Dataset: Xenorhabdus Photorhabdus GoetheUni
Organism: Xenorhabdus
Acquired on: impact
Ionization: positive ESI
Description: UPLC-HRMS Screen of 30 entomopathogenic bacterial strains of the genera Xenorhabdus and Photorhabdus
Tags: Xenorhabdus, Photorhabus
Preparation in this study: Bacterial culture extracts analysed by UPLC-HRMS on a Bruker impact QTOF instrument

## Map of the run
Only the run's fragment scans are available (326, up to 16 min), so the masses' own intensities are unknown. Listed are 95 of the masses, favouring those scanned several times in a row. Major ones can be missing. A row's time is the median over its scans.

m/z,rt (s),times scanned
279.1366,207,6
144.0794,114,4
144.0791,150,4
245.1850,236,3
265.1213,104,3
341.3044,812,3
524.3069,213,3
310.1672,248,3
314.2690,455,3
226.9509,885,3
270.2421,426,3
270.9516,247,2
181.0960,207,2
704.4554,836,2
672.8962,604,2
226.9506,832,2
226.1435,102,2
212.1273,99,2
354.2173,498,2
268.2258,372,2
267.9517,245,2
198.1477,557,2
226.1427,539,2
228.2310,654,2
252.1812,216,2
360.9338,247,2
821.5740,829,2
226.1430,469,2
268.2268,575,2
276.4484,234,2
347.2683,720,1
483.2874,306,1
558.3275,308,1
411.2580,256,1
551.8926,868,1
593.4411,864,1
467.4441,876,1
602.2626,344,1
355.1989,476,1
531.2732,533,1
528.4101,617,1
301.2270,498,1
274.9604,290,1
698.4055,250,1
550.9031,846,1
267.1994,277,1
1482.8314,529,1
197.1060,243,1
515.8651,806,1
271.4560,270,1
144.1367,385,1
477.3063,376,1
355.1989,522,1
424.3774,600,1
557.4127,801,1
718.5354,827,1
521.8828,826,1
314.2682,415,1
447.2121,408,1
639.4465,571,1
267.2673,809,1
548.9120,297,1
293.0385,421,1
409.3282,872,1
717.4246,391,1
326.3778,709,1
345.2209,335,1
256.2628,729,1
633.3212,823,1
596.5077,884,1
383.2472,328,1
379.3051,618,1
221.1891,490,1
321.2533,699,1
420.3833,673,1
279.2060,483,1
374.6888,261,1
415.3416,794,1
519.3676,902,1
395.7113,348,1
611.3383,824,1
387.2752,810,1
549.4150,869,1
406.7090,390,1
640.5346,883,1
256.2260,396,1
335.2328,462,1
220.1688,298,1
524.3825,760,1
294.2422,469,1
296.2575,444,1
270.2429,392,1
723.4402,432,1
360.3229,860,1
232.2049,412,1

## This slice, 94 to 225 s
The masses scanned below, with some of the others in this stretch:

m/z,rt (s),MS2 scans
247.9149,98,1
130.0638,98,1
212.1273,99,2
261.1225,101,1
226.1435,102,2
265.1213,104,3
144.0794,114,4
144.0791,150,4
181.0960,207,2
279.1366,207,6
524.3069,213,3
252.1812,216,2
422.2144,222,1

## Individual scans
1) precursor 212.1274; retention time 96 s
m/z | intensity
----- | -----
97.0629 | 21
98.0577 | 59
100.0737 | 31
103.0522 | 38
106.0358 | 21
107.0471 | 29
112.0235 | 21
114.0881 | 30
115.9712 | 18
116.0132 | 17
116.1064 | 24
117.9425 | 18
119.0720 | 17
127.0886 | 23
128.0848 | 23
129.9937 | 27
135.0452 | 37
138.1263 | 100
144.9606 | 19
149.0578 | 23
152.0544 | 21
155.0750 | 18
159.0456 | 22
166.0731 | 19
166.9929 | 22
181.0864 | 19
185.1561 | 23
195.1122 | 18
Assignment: Tentative composition C11H18NO3+. Some main peaks are unassigned, so the spectrum may be mixed.

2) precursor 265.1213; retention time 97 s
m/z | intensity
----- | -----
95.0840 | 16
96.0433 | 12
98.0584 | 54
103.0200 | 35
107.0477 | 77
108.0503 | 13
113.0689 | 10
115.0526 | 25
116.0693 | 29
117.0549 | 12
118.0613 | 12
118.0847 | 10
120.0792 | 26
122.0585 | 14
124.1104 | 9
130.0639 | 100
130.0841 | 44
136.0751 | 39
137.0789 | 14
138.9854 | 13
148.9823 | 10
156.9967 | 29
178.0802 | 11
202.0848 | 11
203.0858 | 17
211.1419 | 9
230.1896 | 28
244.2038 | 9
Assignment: Ion C10H21N2O4S+, likely [M+H]+ of C10H20N2O4S; structure open. This scan alone may not settle the call. Estimated probability 0.79.
Assigned peaks: 95.0840 C7H11+ (loss of C3H10N2O4S); 96.0433 C5H6NO+; 98.0584 C5H8NO+ (loss of C5H13NO3S); 103.0200 C4H7OS+ (loss of C6H14N2O3); 107.0477 C7H7O+; 113.0689 C5H9N2O+ (loss of C5H12O3S); 115.0526 C9H7+; 116.0693 C5H10NO2+ (loss of C5H11NO2S); 117.0549 C5H9O3+ (loss of C5H12N2OS); 118.0847 C5H12NO2+ (loss of C5H9NO2S); 120.0792 C8H10N+; 122.0585 C7H8NO+; 124.1104 C8H14N+ (loss of C2H7NO4S); 130.0639 C9H8N+; 130.0841 C6H12NO2+ (loss of C4H9NO2S); 136.0751 C8H10NO+

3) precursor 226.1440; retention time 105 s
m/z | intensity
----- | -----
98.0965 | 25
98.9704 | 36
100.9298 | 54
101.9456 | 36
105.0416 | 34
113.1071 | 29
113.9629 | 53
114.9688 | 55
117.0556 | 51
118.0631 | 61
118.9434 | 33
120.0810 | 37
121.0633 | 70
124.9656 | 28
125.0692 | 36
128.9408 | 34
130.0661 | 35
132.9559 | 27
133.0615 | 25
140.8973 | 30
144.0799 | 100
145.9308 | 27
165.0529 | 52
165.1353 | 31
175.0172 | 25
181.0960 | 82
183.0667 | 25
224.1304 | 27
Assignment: Tentative composition C12H20NO3+. Some main peaks are unassigned, so the spectrum may be mixed.

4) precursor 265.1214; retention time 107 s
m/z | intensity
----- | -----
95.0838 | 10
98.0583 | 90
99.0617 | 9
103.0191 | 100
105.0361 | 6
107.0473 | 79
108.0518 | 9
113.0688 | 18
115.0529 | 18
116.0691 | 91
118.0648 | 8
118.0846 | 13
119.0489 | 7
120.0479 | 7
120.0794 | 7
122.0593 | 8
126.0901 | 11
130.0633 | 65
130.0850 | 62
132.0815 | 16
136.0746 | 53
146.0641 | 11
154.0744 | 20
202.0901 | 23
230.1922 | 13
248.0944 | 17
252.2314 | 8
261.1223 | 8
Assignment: Ion C10H21N2O4S+, likely [M+H]+ of C10H20N2O4S; structure open. Estimated probability 0.84. Likely class: Carboxylic acids and derivatives.
Assigned peaks: 95.0838 C7H11+ (loss of C3H10N2O4S); 98.0583 C5H8NO+ (loss of C5H13NO3S); 103.0191 C4H7OS+ (loss of C6H14N2O3); 105.0361 C4H9OS+ (loss of C6H12N2O3); 107.0473 C7H7O+; 113.0688 C5H9N2O+ (loss of C5H12O3S); 115.0529 C9H7+; 116.0691 C5H10NO2+ (loss of C5H11NO2S); 118.0648 C8H8N+; 118.0846 C5H12NO2+ (loss of C5H9NO2S); 119.0489 C8H7O+; 120.0479 C4H10NOS+ (loss of C6H11NO3); 120.0794 C8H10N+; 122.0593 C7H8NO+; 126.0901 C7H12NO+ (loss of C3H9NO3S); 130.0633 C9H8N+; 130.0850 C6H12NO2+ (loss of C4H9NO2S); 132.0815 C6H14NS+ (loss of C4H7NO4); 136.0746 C8H10NO+; 248.0944 C10H18NO4S+ (loss of NH3)

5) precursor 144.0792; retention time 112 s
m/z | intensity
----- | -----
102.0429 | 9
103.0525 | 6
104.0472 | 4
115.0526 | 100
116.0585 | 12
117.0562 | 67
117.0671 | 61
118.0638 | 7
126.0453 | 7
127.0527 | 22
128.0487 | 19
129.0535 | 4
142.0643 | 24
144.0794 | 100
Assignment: The ion is C10H10N+. Estimated probability 0.98. Likely class: Indoles and derivatives.
Assigned peaks: 103.0525 C8H7+ (loss of C2H3N); 104.0472 C7H6N+ (loss of C3H4); 115.0526 C9H7+ (loss of CH3N); 117.0671 C9H9+ (loss of HCN); 118.0638 C8H8N+ (loss of C2H2); 127.0527 C10H7+ (loss of NH3); 128.0487 C9H6N+ (loss of CH4); 144.0794 C10H10N+ precursor

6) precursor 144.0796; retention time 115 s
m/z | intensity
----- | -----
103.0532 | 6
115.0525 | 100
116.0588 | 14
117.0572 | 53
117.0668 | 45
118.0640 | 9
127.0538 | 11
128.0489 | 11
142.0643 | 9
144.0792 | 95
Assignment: The ion is C10H10N+. Estimated probability 0.98. Likely class: Indoles and derivatives.
Assigned peaks: 103.0532 C8H7+ (loss of C2H3N); 115.0525 C9H7+ (loss of CH3N); 118.0640 C8H8N+ (loss of C2H2); 127.0538 C10H7+ (loss of NH3); 128.0489 C9H6N+ (loss of CH4); 144.0792 C10H10N+ precursor

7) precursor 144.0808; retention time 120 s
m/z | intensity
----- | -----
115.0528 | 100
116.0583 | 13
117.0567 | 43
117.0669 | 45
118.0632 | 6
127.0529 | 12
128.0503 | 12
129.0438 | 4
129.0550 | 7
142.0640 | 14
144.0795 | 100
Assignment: The ion is C10H10N+. Estimated probability 0.98. Likely class: Indoles and derivatives.
Assigned peaks: 115.0528 C9H7+ (loss of CH3N); 117.0669 C9H9+ (loss of HCN); 118.0632 C8H8N+ (loss of C2H2); 127.0529 C10H7+ (loss of NH3); 144.0795 C10H10N+ precursor

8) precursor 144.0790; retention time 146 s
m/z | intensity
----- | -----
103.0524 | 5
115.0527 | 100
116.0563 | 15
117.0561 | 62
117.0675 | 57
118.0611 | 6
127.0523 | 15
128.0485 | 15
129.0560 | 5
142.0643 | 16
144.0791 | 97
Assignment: The ion is C10H10N+. Estimated probability 0.98. Likely class: Indoles and derivatives.
Assigned peaks: 103.0524 C8H7+ (loss of C2H3N); 115.0527 C9H7+ (loss of CH3N); 117.0675 C9H9+ (loss of HCN); 127.0523 C10H7+ (loss of NH3); 128.0485 C9H6N+ (loss of CH4); 144.0791 C10H10N+ precursor

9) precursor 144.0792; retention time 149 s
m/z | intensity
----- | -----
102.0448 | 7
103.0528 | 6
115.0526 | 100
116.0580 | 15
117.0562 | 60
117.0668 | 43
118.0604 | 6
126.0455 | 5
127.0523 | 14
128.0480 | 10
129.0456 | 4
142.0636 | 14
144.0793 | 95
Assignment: The ion is C10H10N+. Estimated probability 0.98. Likely class: Indoles and derivatives.
Assigned peaks: 103.0528 C8H7+ (loss of C2H3N); 115.0526 C9H7+ (loss of CH3N); 127.0523 C10H7+ (loss of NH3); 128.0480 C9H6N+ (loss of CH4); 144.0793 C10H10N+ precursor

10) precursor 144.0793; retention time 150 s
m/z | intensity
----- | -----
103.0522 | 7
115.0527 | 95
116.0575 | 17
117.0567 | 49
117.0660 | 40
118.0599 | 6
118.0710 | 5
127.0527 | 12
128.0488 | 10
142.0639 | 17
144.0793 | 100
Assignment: The ion is C10H10N+. Estimated probability 0.98. Likely class: Indoles and derivatives.
Assigned peaks: 103.0522 C8H7+ (loss of C2H3N); 115.0527 C9H7+ (loss of CH3N); 127.0527 C10H7+ (loss of NH3); 128.0488 C9H6N+ (loss of CH4); 144.0793 C10H10N+ precursor

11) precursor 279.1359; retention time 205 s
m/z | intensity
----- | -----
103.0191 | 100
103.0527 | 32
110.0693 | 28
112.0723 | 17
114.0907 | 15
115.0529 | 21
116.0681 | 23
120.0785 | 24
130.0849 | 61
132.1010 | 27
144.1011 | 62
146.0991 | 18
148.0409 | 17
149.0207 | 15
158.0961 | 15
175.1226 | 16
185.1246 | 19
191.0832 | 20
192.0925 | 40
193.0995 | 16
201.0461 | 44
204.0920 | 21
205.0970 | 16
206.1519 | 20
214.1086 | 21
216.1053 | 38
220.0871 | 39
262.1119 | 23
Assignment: Tentative composition C11H23N2O4S+. Estimated probability 0.63.
Assigned peaks: 103.0191 C4H7OS+ (loss of C7H16N2O3); 103.0527 C8H7+; 114.0907 C6H12NO+ (loss of C5H11NO3S); 115.0529 C9H7+; 116.0681 C5H10NO2+ (loss of C6H13NO2S); 120.0785 C8H10N+; 130.0849 C6H12NO2+ (loss of C5H11NO2S); 132.1010 C6H14NO2+ (loss of C5H9NO2S); 144.1011 C7H14NO2+ (loss of C4H9NO2S); 146.0991 C7H16NS+ (loss of C4H7NO4); 148.0409 C5H10NO2S+ (loss of C6H13NO2); 149.0207 C8H5O3+; 175.1226 C11H15N2+; 185.1246 C9H17N2O2+ (loss of C2H6O2S); 191.0832 C7H15N2O2S+ (loss of C4H8O2); 193.0995 C7H17N2O2S+ (loss of C4H6O2); 205.0970 C8H17N2O2S+ (loss of C3H6O2); 216.1053 C10H18NO2S+ (loss of CH5NO2)

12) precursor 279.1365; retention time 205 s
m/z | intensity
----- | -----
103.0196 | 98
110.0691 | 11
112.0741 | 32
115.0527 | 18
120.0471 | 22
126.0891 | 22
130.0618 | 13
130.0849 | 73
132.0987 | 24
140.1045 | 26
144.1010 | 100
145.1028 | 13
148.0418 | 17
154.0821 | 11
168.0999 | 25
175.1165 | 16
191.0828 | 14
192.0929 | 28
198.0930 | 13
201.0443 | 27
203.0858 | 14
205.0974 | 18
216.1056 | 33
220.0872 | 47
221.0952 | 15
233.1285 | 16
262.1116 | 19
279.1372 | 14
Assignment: Tentative composition C11H23N2O4S+. This scan alone may not settle the call. Estimated probability 0.85.
Assigned peaks: 103.0196 C4H7OS+ (loss of C7H16N2O3); 112.0741 C6H10NO+ (loss of C5H13NO3S); 115.0527 C9H7+; 120.0471 C4H10NOS+ (loss of C7H13NO3); 126.0891 C7H12NO+ (loss of C4H11NO3S); 130.0849 C6H12NO2+ (loss of C5H11NO2S); 140.1045 C8H14NO+ (loss of C3H9NO3S); 144.1010 C7H14NO2+ (loss of C4H9NO2S); 148.0418 C5H10NO2S+ (loss of C6H13NO2); 168.0999 C9H14NO2+; 191.0828 C7H15N2O2S+ (loss of C4H8O2); 198.0930 C10H16NOS+; 205.0974 C8H17N2O2S+ (loss of C3H6O2); 216.1056 C10H18NO2S+ (loss of CH5NO2); 221.0952 C8H17N2O3S+ (loss of C3H6O); 233.1285 C10H21N2O2S+ (loss of CH2O2); 279.1372 C11H23N2O4S+ precursor

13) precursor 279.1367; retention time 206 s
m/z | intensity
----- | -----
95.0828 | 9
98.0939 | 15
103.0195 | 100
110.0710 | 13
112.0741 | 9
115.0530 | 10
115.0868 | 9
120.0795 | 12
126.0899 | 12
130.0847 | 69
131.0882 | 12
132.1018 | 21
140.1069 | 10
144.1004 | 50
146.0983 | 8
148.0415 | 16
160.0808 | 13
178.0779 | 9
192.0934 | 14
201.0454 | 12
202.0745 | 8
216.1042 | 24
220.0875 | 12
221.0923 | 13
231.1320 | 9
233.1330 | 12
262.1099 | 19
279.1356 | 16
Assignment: Tentative composition C11H23N2O4S+. Estimated probability 0.87.
Assigned peaks: 95.0828 C7H11+ (loss of C4H12N2O4S); 98.0939 C6H12N+ (loss of C5H11NO4S); 103.0195 C4H7OS+ (loss of C7H16N2O3); 112.0741 C6H10NO+ (loss of C5H13NO3S); 115.0530 C9H7+; 115.0868 C5H11N2O+ (loss of C6H12O3S); 120.0795 C8H10N+; 126.0899 C7H12NO+ (loss of C4H11NO3S); 130.0847 C6H12NO2+ (loss of C5H11NO2S); 132.1018 C6H14NO2+ (loss of C5H9NO2S); 140.1069 C8H14NO+ (loss of C3H9NO3S); 144.1004 C7H14NO2+ (loss of C4H9NO2S); 146.0983 C7H16NS+ (loss of C4H7NO4); 148.0415 C5H10NO2S+ (loss of C6H13NO2); 216.1042 C10H18NO2S+ (loss of CH5NO2); 221.0923 C8H17N2O3S+ (loss of C3H6O); 231.1320 C10H19N2O4+ (loss of CH4S); 262.1099 C11H20NO4S+ (loss of NH3); 279.1356 C11H23N2O4S+ precursor

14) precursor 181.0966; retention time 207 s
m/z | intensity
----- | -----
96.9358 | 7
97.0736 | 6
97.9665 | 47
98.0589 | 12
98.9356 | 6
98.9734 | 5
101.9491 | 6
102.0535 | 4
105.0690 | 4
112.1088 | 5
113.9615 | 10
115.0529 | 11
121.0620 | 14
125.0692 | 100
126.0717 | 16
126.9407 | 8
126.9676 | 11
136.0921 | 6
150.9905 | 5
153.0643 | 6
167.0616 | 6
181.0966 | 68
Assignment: Tentative composition C9H13N2O2+. Estimated probability 0.60.
Assigned peaks: 97.0736 C5H9N2+ (loss of C4H4O2); 98.0589 C5H8NO+ (loss of C4H5NO); 102.0535 C4H8NO2+ (loss of C5H5N); 105.0690 C8H9+ (loss of CH4N2O2); 121.0620 C8H9O+ (loss of CH4N2O); 125.0692 C6H9N2O+ (loss of C3H4O); 153.0643 C7H9N2O2+ (loss of C2H4); 181.0966 C9H13N2O2+ precursor

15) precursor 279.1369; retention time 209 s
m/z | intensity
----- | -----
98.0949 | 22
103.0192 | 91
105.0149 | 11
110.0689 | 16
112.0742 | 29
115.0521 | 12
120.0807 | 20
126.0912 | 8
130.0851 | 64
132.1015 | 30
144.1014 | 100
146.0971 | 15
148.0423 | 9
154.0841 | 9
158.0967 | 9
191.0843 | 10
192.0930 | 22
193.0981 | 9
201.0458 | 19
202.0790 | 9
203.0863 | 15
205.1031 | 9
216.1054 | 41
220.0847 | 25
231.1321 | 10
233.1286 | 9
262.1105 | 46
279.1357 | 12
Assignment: Tentative composition C11H23N2O4S+. This scan alone may not settle the call. Estimated probability 0.85.
Assigned peaks: 98.0949 C6H12N+ (loss of C5H11NO4S); 103.0192 C4H7OS+ (loss of C7H16N2O3); 112.0742 C6H10NO+ (loss of C5H13NO3S); 115.0521 C9H7+; 120.0807 C8H10N+; 126.0912 C7H12NO+ (loss of C4H11NO3S); 130.0851 C6H12NO2+ (loss of C5H11NO2S); 132.1015 C6H14NO2+ (loss of C5H9NO2S); 144.1014 C7H14NO2+ (loss of C4H9NO2S); 146.0971 C7H16NS+ (loss of C4H7NO4); 148.0423 C5H10NO2S+ (loss of C6H13NO2); 154.0841 C8H12NO2+; 158.0967 C8H16NS+ (loss of C3H7NO4); 191.0843 C7H15N2O2S+ (loss of C4H8O2); 216.1054 C10H18NO2S+ (loss of CH5NO2); 231.1321 C10H19N2O4+ (loss of CH4S); 233.1286 C10H21N2O2S+ (loss of CH2O2); 262.1105 C11H20NO4S+ (loss of NH3); 279.1357 C11H23N2O4S+ precursor

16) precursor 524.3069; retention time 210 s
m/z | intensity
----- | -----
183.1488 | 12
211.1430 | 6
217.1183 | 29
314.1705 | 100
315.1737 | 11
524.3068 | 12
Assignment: Ion C25H42N5O7+, likely [M+H]+ of C25H41N5O7; structure open. Estimated probability 0.99. Likely class: Polypeptides.
Assigned peaks: 183.1488 C10H19N2O+; 211.1430 C11H19N2O2+; 524.3068 C25H42N5O7+ precursor
Candidates for C25H41N5O7 [M+H]+, with the chance of each: CCC(C)C(NC(=O)C1CCCN1)C(=O)N1CCCC1C(=O)N1CCCC1C(=O)NC(C(=O)O)C(C)O (in silico): 0.16; CC(C)CC(NC(=O)C1CCCN1)C(=O)N1CCCC1C(=O)N1CCCC1C(=O)NC(C(=O)O)C(C)O (in silico): 0.08; not listed: 0.76

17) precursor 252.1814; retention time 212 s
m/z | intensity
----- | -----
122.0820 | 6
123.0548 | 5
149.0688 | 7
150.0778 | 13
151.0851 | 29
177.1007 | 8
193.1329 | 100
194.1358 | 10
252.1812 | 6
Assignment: No confident match or formula.

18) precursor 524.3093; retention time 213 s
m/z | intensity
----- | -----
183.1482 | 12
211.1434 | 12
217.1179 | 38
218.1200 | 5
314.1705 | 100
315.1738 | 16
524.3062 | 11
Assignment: Ion C25H42N5O7+, likely [M+H]+ of C25H41N5O7; structure open. Estimated probability 0.99. Likely class: Polypeptides.
Assigned peaks: 183.1482 C10H19N2O+; 211.1434 C11H19N2O2+; 524.3062 C25H42N5O7+ precursor
Candidates for C25H41N5O7 [M+H]+, with the chance of each: CCC(C)C(NC(=O)C1CCCN1)C(=O)N1CCCC1C(=O)N1CCCC1C(=O)NC(C(=O)O)C(C)O (in silico): 0.16; CC(C)CC(NC(=O)C1CCCN1)C(=O)N1CCCC1C(=O)N1CCCC1C(=O)NC(C(=O)O)C(C)O (in silico): 0.08; not listed: 0.76

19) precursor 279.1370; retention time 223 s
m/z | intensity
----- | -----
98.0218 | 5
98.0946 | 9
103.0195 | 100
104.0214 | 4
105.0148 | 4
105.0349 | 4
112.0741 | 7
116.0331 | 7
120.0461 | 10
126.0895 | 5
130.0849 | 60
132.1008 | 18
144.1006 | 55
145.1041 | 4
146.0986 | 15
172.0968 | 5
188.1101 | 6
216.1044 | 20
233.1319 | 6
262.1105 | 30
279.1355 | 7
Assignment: Neutral losses: NH3 to 262.1105. Formula candidates: C11H23N2O4S+, score 0.65. If right, neutral C11H22N2O4S, [M+H]+. If C11H23N2O4S+: assigned product ions: 262.1105 C11H20NO4S+, 233.1319 C10H21N2O2S+, 216.1044 C10H18NO2S+, 188.1101 C9H18NOS+, 172.0968 C8H14NO3+, 146.0986 C7H16NS+, 144.1006 C7H14NO2+, 132.1008 C6H14NO2+, 130.0849 C6H12NO2+, 126.0895 C7H12NO+, 120.0461 C4H10NOS+, 116.0331 C4H6NO3+, 112.0741 C6H10NO+, 105.0349 C4H9OS+, 103.0195 C4H7OS+, 98.0946 C6H12N+, 98.0218 C4H4NO2+.

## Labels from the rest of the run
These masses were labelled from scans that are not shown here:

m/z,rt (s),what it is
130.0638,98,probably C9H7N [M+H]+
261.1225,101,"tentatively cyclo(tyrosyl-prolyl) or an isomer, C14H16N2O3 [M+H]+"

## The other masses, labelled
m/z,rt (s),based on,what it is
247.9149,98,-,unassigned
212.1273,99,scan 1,tentatively C11H18NO3+ (the spectrum may be mixed)
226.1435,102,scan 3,tentatively C12H20NO3+ (the spectrum may be mixed)
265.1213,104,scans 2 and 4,probably C10H20N2O4S [M+H]+
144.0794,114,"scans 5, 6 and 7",C10H10N+
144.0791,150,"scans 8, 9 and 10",C10H10N+
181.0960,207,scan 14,tentatively C9H13N2O2+
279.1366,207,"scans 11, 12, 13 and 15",tentatively C11H23N2O4S+
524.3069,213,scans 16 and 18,probably C25H41N5O7 [M+H]+
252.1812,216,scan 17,unassigned
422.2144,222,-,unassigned